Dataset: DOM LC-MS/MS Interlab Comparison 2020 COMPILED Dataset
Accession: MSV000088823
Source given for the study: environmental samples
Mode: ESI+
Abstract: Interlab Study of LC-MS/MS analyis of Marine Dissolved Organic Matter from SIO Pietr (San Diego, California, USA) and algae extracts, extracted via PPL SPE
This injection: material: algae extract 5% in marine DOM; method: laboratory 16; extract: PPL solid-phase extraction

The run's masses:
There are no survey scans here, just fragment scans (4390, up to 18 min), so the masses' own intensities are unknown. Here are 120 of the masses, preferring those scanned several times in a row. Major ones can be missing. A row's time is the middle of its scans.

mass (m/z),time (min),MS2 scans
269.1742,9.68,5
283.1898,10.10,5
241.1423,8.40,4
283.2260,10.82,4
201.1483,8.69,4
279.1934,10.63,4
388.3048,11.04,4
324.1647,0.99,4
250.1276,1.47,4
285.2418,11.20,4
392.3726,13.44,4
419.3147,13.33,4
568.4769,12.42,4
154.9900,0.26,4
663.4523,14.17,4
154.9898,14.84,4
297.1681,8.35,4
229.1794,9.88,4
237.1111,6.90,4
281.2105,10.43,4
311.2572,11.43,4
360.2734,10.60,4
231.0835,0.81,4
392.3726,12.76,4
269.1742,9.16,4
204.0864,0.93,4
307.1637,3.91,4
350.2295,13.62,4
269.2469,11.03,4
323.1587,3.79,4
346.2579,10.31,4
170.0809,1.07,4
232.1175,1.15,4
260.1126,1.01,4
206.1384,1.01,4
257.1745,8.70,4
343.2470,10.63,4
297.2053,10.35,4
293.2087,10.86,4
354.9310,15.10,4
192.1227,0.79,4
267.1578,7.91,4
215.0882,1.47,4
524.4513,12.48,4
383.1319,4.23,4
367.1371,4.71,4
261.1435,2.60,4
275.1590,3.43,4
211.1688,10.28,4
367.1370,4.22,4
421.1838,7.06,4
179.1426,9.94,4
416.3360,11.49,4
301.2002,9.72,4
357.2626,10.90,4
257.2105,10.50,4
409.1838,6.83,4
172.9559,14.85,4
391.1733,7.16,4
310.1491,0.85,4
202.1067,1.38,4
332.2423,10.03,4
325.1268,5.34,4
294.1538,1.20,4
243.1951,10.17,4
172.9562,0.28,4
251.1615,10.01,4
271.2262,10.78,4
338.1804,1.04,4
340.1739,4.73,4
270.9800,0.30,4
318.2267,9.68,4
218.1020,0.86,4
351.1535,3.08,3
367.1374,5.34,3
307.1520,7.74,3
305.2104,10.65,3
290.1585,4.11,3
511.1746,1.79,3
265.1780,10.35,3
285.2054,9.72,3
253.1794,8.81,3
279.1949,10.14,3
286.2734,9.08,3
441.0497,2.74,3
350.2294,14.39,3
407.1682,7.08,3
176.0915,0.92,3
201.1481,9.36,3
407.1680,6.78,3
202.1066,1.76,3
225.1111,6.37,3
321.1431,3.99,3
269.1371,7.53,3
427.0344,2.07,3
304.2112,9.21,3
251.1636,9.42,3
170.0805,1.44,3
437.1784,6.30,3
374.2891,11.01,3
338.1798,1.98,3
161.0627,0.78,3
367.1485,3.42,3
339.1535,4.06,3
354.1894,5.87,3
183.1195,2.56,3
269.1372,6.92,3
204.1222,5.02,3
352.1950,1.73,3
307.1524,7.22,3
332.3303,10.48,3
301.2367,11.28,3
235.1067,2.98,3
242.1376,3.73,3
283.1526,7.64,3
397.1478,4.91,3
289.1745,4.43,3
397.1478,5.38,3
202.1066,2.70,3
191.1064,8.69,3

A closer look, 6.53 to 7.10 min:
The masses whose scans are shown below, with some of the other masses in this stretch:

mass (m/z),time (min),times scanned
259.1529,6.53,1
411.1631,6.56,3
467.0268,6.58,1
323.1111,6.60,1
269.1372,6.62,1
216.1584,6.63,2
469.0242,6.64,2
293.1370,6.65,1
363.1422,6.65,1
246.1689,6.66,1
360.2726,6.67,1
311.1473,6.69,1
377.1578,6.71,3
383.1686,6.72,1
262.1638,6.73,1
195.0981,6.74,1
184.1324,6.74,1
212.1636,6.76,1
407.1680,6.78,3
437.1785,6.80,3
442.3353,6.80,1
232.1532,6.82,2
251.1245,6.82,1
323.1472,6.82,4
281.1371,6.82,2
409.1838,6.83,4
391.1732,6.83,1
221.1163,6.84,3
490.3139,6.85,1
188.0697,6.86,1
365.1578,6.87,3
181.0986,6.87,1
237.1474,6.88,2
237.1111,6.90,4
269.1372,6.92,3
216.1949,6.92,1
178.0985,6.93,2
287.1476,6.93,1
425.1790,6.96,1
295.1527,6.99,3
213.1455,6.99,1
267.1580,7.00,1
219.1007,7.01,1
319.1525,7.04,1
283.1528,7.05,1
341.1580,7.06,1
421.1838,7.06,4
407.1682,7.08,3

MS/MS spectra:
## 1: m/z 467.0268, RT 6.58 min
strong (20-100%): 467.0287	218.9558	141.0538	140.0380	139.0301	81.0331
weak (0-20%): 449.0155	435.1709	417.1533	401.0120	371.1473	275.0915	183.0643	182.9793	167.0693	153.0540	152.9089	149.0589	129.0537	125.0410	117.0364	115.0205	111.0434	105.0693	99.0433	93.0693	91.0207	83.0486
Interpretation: Losses from the precursor: H2O to 449.0155. Fragments with one fitting formula: 153.0540 C8H9O3+, 105.0693 C8H9+, 81.0331 C5H5O+.

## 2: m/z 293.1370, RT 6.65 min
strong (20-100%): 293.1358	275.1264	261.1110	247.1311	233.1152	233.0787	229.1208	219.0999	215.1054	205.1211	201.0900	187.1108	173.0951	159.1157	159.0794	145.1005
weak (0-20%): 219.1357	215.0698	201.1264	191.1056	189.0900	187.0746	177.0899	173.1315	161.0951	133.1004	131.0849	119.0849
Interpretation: Composition C16H21O5+; not identified further. Confidence 1.00.

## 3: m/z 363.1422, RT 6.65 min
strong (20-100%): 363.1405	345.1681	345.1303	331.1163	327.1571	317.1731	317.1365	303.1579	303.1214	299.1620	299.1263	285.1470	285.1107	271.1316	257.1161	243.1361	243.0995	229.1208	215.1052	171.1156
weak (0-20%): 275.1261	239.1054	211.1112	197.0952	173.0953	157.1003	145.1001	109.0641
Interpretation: Peaks explained: 317.1365 C18H21O5+, 303.1214 C17H19O5+, 257.1161 C16H17O3+, 229.1208 C15H17O2+. Ion C19H23O7+, likely [M+H]+ of C19H22O7; structure open. Confidence 0.85.

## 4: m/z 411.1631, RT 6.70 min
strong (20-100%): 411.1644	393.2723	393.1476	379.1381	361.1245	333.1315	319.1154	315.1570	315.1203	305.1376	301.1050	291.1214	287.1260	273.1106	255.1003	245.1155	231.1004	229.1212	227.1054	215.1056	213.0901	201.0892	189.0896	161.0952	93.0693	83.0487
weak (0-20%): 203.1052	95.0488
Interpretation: Ion C20H27O9+, likely [M+H]+ of C20H26O9; structure open. Confidence 0.88.

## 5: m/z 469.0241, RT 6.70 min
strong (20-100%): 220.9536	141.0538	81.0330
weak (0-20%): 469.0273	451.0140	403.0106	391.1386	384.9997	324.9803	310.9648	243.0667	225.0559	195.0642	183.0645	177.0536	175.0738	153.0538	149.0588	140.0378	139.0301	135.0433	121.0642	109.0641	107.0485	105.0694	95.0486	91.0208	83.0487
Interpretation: Tentative formulas, best first: C22H14ClN2O6S+, score 0.12. Losses from the precursor: H2O to 451.0140. Fragments with one fitting formula: 121.0642 C8H9O+, 105.0694 C8H9+, 95.0486 C6H7O+, 83.0487 C5H7O+, 81.0330 C5H5O+.

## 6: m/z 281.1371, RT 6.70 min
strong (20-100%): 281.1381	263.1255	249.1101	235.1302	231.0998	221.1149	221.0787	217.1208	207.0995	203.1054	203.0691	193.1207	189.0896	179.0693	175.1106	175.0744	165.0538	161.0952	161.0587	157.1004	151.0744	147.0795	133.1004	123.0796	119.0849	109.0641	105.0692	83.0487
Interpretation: Fragment formulas: 203.1054 C13H15O2+, 189.0896 C12H13O2+, 175.1106 C12H15O+, 161.0952 C11H13O+. Composition C15H21O5+; not identified further. Confidence 1.00.

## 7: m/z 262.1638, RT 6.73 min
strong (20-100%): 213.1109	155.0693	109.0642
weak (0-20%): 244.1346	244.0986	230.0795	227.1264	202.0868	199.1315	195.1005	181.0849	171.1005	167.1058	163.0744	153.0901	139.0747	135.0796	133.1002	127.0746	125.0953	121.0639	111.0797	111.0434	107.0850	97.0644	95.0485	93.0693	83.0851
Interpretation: Ion C12H24NO5+, likely [M+NH4]+ of C12H20O5; structure open. Confidence 0.99.

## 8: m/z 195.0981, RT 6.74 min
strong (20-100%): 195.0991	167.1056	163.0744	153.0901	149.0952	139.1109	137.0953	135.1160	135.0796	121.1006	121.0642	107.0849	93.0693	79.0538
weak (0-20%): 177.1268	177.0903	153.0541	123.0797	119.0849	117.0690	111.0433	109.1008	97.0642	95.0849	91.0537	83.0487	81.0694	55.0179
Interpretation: Tentative composition C9H16NaO3+. This ion alone may not settle the call. Confidence 0.73.

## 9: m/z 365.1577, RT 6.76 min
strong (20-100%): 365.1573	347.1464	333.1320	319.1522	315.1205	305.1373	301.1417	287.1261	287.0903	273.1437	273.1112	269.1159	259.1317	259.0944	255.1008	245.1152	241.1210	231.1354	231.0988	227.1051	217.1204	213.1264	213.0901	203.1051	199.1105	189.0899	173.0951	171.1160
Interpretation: Ion C19H25O7+, likely [M+H]+ of C19H24O7; structure open. Confidence 0.88.

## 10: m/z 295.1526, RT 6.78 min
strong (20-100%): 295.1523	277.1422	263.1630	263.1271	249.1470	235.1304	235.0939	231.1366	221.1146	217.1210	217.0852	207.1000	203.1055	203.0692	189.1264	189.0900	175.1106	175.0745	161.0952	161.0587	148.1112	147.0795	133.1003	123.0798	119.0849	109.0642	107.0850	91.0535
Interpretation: Ion C16H23O5+, likely [M+H]+ of C16H22O5; structure open. Confidence 0.85.

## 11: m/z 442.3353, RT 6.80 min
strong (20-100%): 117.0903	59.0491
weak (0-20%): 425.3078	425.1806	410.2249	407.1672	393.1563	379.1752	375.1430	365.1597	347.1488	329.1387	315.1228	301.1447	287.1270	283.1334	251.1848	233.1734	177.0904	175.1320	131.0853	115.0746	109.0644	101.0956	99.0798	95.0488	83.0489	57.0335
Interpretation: Likely PPG (7), CC(O)COC(C)COC(C)COC(C)COC(C)COC(C)COC(C)CO (C21H44O8, [M+NH4]+). Confidence 0.85. Class: Organooxygen compounds.
Possible structures for C21H44O8 [M+NH4]+ (probability): PPG (7), CC(O)COC(C)COC(C)COC(C)COC(C)COC(C)COC(C)CO, p=0.85 | CC(O)COCC(C)OCC(C)OCC(C)OCC(C)OCC(C)OCC(C)O, p=0.03 | something else, p=0.12

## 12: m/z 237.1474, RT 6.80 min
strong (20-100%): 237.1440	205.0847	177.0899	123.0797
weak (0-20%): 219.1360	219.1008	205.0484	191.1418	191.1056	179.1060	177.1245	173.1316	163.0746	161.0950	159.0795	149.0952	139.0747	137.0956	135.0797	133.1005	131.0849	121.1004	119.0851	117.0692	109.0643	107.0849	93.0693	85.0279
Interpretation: Ion C14H21O3+, likely [M+H]+ of C14H20O3; structure open. Confidence 0.85.

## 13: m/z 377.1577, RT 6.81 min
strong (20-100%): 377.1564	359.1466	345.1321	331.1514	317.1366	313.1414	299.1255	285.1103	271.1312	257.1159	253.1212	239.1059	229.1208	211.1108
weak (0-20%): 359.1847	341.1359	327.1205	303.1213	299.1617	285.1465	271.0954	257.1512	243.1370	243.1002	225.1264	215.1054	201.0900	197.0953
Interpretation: Ion C20H25O7+, likely [M+H]+ of C20H24O7; structure open. Confidence 0.73.

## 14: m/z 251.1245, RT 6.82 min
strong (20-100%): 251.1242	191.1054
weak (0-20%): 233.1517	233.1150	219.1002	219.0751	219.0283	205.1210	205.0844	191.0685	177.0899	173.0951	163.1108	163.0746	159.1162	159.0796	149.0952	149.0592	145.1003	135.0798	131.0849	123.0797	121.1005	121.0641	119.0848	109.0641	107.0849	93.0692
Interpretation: Ion C12H20NaO4+, likely [M+Na]+ of C12H20O4; structure open. Confidence 0.88.

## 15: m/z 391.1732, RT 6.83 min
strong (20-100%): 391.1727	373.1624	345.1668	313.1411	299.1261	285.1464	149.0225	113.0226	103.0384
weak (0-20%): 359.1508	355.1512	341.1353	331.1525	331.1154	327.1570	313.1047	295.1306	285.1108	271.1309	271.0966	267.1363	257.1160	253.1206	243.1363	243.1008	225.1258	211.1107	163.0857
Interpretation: Tentative composition C21H27O7+. Confidence 0.87.
Possible structures for C21H26O7 [M+H]+ (probability): Salvinorin B, COC(=O)C1CC(O)C(=O)C2C1(C)CCC1C(=O)OC(c3ccoc3)CC12C, p=0.32 | COC1=CC(O)C2CC3OC(=O)CC4C(C)=C(OC)C(=O)C(C2(C)C1=O)C34C, p=0.14 | something else, p=0.54

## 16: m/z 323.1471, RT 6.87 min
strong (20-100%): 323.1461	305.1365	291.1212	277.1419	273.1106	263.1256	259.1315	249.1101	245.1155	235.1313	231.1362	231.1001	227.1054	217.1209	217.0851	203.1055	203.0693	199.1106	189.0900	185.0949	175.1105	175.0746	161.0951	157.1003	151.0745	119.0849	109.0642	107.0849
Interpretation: Assigned ions: 305.1365 C17H21O5+, 245.1155 C15H17O3+. Ion C17H23O6+, likely [M+H]+ of C17H22O6; structure open. Confidence 0.89.

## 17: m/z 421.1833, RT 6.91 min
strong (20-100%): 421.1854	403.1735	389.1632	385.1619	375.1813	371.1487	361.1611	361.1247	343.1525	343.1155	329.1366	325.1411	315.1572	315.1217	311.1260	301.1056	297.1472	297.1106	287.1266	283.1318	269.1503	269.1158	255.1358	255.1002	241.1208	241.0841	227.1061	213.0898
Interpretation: Ion C22H29O8+, likely [M+H]+ of C22H28O8; structure open. A better scan would help confirm this. Confidence 0.74.

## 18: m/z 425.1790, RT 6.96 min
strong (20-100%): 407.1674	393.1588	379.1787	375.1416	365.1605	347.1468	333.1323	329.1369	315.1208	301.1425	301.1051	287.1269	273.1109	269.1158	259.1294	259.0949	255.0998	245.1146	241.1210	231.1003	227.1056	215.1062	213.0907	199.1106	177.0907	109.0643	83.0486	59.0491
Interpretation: Assigned product ions: 347.1468 C19H23O6+, 329.1369 C19H21O5+, 301.1425 C18H21O4+, 59.0491 C3H7O+. Ion C21H29O9+, likely [M+H]+ of C21H28O9; structure open. Confidence 0.84.
Possible structures for C21H28O9 [M+H]+ (probability): COC(C)C1(O)CC2(OC1=O)C1OC1C13OC(C)(C)C4C(OC(=O)C41)C(OC)C23C (in silico), p=0.10 | COC(C)C1CC2(OC1=O)C1OC1C1(O)C3C(=O)OC(C(OC)C21C)C31OC1(C)C (in silico), p=0.04 | COC(C)=C1CC2(OC1=O)C1OC1C1(O)C3C(=O)OC(C(OC)C21C)C3(O)C(C)C (in silico), p=0.03 | something else, p=0.83

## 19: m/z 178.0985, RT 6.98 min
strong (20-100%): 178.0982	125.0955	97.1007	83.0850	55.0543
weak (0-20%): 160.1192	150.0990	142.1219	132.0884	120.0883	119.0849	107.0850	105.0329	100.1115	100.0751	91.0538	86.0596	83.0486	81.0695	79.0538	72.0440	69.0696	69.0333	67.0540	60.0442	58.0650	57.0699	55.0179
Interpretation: Ion C8H17ClNO+, likely [M+H]+ of C8H16ClNO; structure open. Confidence 0.88.
Possible structures for C8H16ClNO [M+H]+ (probability): 8-chlorooctanamide, NC(=O)CCCCCCCCl, p=0.34 | 3-chlorooctanamide, CCCCCC(Cl)CC(N)=O, p=0.06 | something else, p=0.60

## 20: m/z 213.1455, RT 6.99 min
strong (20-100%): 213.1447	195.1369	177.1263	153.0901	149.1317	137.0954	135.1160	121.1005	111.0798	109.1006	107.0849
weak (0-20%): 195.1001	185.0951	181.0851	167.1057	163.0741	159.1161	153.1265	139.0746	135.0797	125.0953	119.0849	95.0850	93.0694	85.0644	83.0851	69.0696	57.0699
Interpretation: Fragments with one fitting formula: 137.0954 C9H13O+, 57.0699 C4H9+.

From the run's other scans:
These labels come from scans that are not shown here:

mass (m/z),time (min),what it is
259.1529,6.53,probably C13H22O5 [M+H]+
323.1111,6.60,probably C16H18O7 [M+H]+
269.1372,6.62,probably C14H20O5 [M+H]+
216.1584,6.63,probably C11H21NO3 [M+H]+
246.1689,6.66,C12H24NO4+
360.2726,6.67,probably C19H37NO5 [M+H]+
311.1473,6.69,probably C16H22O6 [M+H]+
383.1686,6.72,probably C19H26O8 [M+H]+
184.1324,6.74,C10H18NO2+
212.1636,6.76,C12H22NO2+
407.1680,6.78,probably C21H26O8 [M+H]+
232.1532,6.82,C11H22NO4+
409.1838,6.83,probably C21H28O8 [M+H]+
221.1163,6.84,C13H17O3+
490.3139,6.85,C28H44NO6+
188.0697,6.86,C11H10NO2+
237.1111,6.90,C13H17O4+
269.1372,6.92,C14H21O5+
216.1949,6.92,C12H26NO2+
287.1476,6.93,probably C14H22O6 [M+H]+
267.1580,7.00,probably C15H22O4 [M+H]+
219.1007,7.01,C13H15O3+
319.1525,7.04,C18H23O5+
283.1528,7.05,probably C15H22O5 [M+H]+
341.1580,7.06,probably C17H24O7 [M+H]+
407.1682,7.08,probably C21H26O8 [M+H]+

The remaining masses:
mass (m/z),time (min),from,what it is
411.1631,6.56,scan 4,probably C20H26O9 [M+H]+
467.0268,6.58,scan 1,no label
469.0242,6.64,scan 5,no label
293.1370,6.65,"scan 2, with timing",probably [M+H-H2O]+ of the molecule that gives 311.1473 (C16H22O6)
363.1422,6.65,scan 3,probably C19H22O7 [M+H]+
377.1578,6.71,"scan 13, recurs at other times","probably C20H24O7 [M+H]+ (perhaps background, or a peak's tail)"
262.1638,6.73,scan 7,probably C12H20O5 [M+NH4]+
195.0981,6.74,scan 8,tentatively C9H16NaO3+
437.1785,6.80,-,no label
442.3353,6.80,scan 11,"likely PPG (7), C21H44O8 [M+NH4]+, usually a lab contaminant"
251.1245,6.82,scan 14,probably C12H20O4 [M+Na]+
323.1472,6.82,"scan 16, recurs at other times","probably C17H22O6 [M+H]+ (perhaps background, or a peak's tail)"
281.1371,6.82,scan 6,C15H21O5+
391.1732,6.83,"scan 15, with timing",probably [M+H-H2O]+ of the molecule that gives 409.1838 (C21H28O8)
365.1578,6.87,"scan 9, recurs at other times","probably C19H24O7 [M+H]+ (perhaps background, or a peak's tail)"
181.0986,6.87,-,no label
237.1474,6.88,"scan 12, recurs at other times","probably C14H20O3 [M+H]+ (perhaps background, or a peak's tail)"
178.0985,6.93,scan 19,probably C8H16ClNO [M+H]+
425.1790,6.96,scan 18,probably C21H28O9 [M+H]+
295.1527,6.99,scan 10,probably C16H22O5 [M+H]+
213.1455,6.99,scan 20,no label
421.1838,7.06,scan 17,probably C22H28O8 [M+H]+

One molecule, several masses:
- At 6.69 min, 2 masses probably come from one molecule, C16H22O6: 311.1473 [M+H]+ and 293.1370 [M+H-H2O]+.
- At 6.83 min, 2 masses probably come from one molecule, C21H28O8: 409.1838 [M+H]+ and 391.1732 [M+H-H2O]+.